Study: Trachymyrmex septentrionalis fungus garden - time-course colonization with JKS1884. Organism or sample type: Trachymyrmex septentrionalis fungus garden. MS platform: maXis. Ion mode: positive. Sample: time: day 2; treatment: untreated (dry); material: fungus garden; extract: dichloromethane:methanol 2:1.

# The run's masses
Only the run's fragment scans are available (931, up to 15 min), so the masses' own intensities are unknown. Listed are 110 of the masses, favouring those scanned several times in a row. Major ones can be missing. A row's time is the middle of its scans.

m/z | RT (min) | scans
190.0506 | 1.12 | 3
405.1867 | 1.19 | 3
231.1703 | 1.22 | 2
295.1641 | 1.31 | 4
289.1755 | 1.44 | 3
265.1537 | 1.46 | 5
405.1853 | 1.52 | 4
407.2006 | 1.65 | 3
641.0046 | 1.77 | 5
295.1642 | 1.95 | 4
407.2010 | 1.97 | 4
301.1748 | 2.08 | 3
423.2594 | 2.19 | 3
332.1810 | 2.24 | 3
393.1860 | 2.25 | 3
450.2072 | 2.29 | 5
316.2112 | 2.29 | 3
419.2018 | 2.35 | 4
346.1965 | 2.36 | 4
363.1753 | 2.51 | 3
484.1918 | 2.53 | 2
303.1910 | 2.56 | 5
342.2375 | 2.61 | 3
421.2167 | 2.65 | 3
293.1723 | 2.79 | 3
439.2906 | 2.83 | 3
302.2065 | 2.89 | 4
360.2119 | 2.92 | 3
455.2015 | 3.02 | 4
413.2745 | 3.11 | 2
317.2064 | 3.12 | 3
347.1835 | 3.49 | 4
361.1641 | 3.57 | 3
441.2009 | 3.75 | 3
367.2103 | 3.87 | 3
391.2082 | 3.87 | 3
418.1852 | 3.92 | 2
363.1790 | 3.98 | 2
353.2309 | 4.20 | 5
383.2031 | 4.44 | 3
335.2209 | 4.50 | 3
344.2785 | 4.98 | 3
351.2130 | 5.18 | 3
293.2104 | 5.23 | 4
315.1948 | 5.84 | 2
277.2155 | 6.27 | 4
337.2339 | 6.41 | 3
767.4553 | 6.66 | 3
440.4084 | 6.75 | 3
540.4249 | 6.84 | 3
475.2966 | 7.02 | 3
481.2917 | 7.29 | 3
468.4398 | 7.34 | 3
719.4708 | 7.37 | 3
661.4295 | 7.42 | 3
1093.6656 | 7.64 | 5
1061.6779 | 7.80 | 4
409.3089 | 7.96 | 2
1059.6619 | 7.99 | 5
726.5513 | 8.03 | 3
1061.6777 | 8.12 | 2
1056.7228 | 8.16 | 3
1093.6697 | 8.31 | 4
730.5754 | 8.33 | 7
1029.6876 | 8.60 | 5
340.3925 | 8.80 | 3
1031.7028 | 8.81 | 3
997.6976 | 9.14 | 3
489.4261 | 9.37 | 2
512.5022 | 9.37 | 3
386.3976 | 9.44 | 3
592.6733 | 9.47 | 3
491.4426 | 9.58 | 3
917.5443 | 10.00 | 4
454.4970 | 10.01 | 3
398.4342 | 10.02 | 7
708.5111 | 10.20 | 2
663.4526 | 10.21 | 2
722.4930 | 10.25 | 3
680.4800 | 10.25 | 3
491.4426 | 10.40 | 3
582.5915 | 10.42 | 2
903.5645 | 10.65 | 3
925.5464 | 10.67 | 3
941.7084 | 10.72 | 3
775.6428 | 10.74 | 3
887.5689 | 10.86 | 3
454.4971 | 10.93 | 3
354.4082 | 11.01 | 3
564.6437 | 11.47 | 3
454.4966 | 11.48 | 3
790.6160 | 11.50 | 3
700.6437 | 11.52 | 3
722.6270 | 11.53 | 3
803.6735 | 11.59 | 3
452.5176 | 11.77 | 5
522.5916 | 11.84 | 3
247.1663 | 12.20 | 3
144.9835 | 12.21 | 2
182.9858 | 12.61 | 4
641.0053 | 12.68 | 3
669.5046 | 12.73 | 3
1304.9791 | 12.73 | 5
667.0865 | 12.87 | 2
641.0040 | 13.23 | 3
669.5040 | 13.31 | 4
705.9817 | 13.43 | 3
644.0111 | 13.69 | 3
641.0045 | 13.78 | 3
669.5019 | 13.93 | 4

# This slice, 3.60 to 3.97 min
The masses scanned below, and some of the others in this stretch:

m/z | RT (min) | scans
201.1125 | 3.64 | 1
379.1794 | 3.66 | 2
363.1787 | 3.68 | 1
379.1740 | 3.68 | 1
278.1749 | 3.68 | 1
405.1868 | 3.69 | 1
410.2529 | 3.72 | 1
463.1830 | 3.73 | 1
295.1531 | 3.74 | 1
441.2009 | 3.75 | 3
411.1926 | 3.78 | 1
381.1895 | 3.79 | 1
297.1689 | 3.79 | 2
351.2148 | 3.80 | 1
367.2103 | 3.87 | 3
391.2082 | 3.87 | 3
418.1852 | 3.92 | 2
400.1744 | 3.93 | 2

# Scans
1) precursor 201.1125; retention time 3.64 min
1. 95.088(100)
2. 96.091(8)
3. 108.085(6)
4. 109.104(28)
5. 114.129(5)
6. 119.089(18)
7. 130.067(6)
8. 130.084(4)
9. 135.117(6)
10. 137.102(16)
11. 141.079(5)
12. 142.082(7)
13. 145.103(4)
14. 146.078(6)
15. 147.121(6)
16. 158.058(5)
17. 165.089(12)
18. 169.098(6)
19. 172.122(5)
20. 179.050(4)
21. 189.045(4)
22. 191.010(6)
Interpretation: Ion formula probably C10H17O4+. This spectrum alone may not be enough to confirm it. Much of the strong signal is not assigned to this ion.

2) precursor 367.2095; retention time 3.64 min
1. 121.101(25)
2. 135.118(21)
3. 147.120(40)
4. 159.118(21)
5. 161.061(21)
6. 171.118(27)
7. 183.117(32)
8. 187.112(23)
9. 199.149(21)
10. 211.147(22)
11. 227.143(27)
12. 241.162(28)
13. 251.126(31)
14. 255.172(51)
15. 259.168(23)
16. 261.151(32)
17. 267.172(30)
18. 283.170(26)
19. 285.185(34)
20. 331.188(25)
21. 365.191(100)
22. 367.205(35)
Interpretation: Ion formula C20H31O6+; adduct and structure open. A better scan would help confirm this.

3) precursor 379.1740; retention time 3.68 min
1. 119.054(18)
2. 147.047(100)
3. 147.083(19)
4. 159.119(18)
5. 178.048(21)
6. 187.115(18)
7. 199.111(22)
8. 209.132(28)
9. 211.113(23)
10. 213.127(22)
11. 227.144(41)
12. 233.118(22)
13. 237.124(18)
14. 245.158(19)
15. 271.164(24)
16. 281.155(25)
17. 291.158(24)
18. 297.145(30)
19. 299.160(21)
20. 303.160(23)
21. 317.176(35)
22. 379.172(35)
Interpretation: Mass differences fit C6H10O4 to 233.118, C6H12O6 to 199.111. Fragments: 317.176 C19H25O4+, 303.160 C18H23O4+, 281.155 C19H21O2+, 227.144 C16H19O+, 211.113 C15H15O+, 209.132 C16H17+. Likely formula C20H26O7 ([M+H]+, ion C20H27O7+).

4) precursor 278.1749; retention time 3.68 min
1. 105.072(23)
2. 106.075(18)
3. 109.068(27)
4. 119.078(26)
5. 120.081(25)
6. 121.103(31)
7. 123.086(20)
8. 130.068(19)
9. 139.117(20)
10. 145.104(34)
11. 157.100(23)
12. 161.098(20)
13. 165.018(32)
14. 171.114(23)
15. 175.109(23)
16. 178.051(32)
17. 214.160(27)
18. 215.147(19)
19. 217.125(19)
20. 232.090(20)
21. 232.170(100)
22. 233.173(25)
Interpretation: Mass differences fit CH2O2 + H2O to 214.160. Assigned product ions: 232.170 C15H22NO+, 178.051 C9H8NO3+. Likely formula C16H23NO3 ([M+H]+, ion C16H24NO3+). Much of the strong signal is not assigned to this ion.

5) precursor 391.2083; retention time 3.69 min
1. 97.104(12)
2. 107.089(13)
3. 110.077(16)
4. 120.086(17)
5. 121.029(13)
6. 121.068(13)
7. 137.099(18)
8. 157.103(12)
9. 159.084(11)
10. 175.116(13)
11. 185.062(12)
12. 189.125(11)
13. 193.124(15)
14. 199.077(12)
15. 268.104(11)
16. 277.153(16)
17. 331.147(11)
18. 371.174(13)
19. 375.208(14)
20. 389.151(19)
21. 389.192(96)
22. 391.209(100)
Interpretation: Assigned product ions: 193.124 C12H17O2+, 121.029 C7H5O2+. Ion formula probably C20H32NaO6+.

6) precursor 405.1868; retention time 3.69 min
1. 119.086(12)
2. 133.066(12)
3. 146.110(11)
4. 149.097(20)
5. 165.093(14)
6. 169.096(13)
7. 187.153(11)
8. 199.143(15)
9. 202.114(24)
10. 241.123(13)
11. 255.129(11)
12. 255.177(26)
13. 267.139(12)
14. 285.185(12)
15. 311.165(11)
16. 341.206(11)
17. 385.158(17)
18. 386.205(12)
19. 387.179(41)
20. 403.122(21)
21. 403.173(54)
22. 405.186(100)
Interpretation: Mass differences fit H2O to 387.179. Low-mass fragments fit 149.097 C10H13O+, 119.086 C9H11+.

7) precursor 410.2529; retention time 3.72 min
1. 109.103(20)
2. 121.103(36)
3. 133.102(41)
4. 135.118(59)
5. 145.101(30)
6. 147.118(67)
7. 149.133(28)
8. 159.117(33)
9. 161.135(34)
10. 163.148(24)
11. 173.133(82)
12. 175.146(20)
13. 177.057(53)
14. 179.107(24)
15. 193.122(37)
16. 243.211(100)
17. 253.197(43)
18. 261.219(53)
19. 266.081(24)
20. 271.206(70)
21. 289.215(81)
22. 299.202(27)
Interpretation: Fragment formulas: 271.206 C19H27O+, 243.211 C18H27+, 173.133 C13H17+. Ion formula probably C22H36NO6+.

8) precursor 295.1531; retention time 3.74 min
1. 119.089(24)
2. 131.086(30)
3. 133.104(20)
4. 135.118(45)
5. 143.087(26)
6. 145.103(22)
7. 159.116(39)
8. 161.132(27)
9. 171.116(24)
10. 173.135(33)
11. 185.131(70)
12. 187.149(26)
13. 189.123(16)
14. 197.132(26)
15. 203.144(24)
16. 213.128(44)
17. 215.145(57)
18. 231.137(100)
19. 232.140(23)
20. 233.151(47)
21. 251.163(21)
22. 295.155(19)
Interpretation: Low-mass fragments fit 135.118 C10H15+, 131.086 C10H11+.

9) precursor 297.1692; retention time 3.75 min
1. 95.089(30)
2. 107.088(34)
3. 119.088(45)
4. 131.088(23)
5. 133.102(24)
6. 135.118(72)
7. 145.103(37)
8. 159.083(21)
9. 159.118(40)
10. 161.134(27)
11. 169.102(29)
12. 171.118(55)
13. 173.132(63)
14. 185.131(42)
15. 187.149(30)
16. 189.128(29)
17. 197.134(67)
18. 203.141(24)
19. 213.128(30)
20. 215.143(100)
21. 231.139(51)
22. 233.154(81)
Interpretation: Mass differences fit CH2O2 + H2O to 233.154, C6H10O5 to 135.118. Fragment formulas: 233.154 C15H21O2+, 215.143 C15H19O+. Likely formula C16H24O5 ([M+H]+, ion C16H25O5+).

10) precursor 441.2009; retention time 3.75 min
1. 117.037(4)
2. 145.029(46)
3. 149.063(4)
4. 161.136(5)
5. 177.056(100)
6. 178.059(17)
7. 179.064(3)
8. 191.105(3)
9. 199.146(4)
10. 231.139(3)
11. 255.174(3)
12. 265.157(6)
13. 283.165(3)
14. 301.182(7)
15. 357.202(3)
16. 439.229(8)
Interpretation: [M+H]+ of C24H28N2O6, probably Diferuloyl putrescine, COc1cc(C=CC(=O)NCCCCNC(=O)C=Cc2ccc(O)c(OC)c2)ccc1O.
Structure candidates for C24H28N2O6 [M+H]+, most likely first: Diferuloyl putrescine, COc1cc(C=CC(=O)NCCCCNC(=O)C=Cc2ccc(O)c(OC)c2)ccc1O: 80%; not listed: 20%

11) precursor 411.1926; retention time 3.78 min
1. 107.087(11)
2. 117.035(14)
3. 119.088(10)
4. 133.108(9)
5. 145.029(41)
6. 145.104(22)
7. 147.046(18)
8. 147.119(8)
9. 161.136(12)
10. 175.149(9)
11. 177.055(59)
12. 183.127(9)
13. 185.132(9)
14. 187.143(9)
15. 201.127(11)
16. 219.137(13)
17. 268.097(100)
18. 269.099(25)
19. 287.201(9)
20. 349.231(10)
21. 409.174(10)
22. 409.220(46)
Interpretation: Likely formula C23H26N2O5 ([M+H]+, ion C23H27N2O5+). A better scan would help confirm this.
Structure candidates for C23H26N2O5 [M+H]+, most likely first: COc1cc(C=CC(=O)NCCCCNC(=O)C=Cc2ccc(O)cc2)ccc1O: 11%; not listed: 89%

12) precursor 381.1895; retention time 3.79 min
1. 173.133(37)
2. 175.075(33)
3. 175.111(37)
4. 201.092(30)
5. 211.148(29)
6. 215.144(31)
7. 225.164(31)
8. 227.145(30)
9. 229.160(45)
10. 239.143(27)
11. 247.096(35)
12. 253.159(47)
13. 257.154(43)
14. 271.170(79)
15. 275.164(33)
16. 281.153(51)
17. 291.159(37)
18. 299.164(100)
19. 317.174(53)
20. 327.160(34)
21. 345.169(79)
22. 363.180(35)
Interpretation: Mass differences fit H2O to 363.180, 3 H2O to 327.160. Assigned ions: 281.153 C19H21O2+, 271.170 C18H23O2+, 253.159 C18H21O+. Likely formula C20H28O7 ([M+H]+, ion C20H29O7+).

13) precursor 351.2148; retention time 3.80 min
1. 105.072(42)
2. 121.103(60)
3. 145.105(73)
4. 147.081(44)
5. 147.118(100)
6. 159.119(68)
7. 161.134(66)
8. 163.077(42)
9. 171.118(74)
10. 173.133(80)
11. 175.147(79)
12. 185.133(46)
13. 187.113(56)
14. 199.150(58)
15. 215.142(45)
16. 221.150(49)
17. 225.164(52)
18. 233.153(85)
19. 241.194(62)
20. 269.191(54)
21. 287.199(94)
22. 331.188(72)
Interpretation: Ion formula C20H31O5+; adduct and structure open. A better scan would help confirm this.

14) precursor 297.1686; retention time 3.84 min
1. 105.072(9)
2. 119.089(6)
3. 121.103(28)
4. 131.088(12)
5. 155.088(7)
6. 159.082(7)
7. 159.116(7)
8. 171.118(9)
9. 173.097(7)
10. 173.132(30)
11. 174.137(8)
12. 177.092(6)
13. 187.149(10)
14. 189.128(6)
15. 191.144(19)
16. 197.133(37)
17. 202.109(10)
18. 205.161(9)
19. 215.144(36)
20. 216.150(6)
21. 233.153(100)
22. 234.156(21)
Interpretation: Mass differences fit CH2O2 + H2O to 233.153. Peaks explained: 233.153 C15H21O2+, 215.144 C15H19O+, 197.133 C15H17+. Likely formula C16H24O5 ([M+H]+, ion C16H25O5+).

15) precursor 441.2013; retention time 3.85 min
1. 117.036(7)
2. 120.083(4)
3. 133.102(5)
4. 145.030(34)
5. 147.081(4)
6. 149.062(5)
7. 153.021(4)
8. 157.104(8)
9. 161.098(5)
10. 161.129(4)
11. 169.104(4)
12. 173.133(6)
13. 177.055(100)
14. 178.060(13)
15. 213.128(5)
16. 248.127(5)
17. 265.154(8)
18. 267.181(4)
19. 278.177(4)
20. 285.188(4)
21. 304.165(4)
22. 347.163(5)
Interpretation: Assigned product ions: 177.055 C10H9O3+, 145.030 C9H5O2+. Tentatively Diferuloyl putrescine, COc1cc(C=CC(=O)NCCCCNC(=O)C=Cc2ccc(O)c(OC)c2)ccc1O (C24H28N2O6, [M+H]+).
Structure candidates for C24H28N2O6 [M+H]+, most likely first: Diferuloyl putrescine, COc1cc(C=CC(=O)NCCCCNC(=O)C=Cc2ccc(O)c(OC)c2)ccc1O: 50%; COc1cc(C=CC(=O)N(CCCCN)C(=O)C=Cc2ccc(O)c(OC)c2)ccc1O: 4%; COc1cc(C=CC(=O)Oc2ccc(C=CC(=O)NCCCCN)cc2OC)ccc1O (in silico): 3%; not listed: 43%

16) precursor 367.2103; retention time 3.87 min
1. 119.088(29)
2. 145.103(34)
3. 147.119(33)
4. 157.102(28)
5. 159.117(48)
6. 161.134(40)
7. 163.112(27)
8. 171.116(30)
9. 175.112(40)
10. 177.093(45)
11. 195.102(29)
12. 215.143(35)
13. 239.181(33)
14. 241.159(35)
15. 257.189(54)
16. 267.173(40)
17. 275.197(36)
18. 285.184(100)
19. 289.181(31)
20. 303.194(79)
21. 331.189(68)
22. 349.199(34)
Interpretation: Likely formula C20H30O6 ([M+H]+, ion C20H31O6+). A better scan would help confirm this.

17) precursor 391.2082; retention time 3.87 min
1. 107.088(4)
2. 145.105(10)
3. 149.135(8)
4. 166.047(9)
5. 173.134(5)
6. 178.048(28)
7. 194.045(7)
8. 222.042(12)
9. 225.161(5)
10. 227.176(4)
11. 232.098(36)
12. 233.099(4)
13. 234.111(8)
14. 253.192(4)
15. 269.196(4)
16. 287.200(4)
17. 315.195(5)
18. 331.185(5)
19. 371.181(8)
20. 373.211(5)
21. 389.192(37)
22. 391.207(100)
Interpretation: Low-mass fragments fit 173.134 C13H17+.

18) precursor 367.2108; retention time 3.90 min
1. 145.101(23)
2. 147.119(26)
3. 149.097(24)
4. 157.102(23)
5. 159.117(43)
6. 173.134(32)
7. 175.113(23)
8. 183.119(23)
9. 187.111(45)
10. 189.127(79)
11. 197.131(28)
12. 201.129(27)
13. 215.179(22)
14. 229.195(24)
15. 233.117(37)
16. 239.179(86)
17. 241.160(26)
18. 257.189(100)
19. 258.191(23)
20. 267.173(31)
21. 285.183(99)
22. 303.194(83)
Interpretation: Fragment formulas: 239.179 C18H23+, 189.127 C13H17O+, 159.117 C12H15+. Likely formula C20H30O6 ([M+H]+, ion C20H31O6+).

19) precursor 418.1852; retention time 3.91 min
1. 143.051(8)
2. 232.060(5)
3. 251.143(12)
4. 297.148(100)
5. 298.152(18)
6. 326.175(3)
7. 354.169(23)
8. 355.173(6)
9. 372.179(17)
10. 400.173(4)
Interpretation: Ion formula probably C22H28NO7+. A better scan would help confirm this.

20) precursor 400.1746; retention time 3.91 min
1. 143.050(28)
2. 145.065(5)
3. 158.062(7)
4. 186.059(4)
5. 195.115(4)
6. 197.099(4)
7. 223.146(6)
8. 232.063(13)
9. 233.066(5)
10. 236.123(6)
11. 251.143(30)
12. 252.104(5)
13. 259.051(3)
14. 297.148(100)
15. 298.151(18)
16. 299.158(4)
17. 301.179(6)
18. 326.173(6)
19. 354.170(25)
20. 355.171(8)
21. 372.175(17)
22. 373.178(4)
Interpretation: Ion formula C22H26NO6+; adduct and structure open. A better scan would help confirm this.

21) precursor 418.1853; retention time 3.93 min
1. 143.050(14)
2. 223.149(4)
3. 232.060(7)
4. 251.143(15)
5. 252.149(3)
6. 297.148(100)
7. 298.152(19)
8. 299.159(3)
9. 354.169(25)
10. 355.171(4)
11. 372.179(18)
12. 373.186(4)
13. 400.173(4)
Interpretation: Peaks explained: 251.143 C18H19O+, 232.060 C12H10NO4+, 223.149 C17H19+, 143.050 C10H7O+. Ion formula C22H28NO7+; adduct and structure open.

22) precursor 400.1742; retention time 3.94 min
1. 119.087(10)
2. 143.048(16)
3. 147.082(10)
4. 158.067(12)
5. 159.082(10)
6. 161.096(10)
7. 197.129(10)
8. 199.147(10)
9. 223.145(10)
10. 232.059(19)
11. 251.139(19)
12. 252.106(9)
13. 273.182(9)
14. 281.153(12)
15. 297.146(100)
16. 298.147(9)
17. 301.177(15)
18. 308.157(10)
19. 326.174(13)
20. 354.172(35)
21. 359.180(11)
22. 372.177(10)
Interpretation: Mass differences fit CH2O2 to 354.172. Ion formula C22H26NO6+; adduct and structure open. A better scan would help confirm this.

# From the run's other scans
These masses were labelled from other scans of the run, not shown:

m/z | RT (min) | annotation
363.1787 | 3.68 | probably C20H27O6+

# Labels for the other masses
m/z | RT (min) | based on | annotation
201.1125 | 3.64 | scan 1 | tentatively C10H17O4+ (the spectrum may be mixed)
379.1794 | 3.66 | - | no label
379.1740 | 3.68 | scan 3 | probably C20H26O7 [M+H]+
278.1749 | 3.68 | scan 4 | probably C16H23NO3 [M+H]+ (the spectrum may be mixed)
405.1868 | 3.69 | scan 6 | no label
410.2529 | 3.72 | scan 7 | tentatively C22H36NO6+
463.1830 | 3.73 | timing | probably [M+Na]+ of the molecule that gives 441.2009 (likely Diferuloyl putrescine)
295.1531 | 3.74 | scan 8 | no label
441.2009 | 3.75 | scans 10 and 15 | likely Diferuloyl putrescine, C24H28N2O6 [M+H]+
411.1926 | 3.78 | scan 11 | probably C23H26N2O5 [M+H]+
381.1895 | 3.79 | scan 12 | probably C20H28O7 [M+H]+
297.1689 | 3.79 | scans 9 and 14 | probably C16H24O5 [M+H]+
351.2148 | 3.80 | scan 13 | probably C20H31O5+
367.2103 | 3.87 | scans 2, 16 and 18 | probably C20H30O6 [M+H]+
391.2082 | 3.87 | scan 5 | tentatively C20H32NaO6+
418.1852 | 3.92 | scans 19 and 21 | tentatively C22H28NO7+
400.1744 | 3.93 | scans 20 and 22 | probably C22H26NO6+

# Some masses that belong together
- At 3.75 min, 2 masses probably come from one molecule, likely Diferuloyl putrescine (C24H28N2O6): 441.2009 [M+H]+ and 463.1830 [M+Na]+.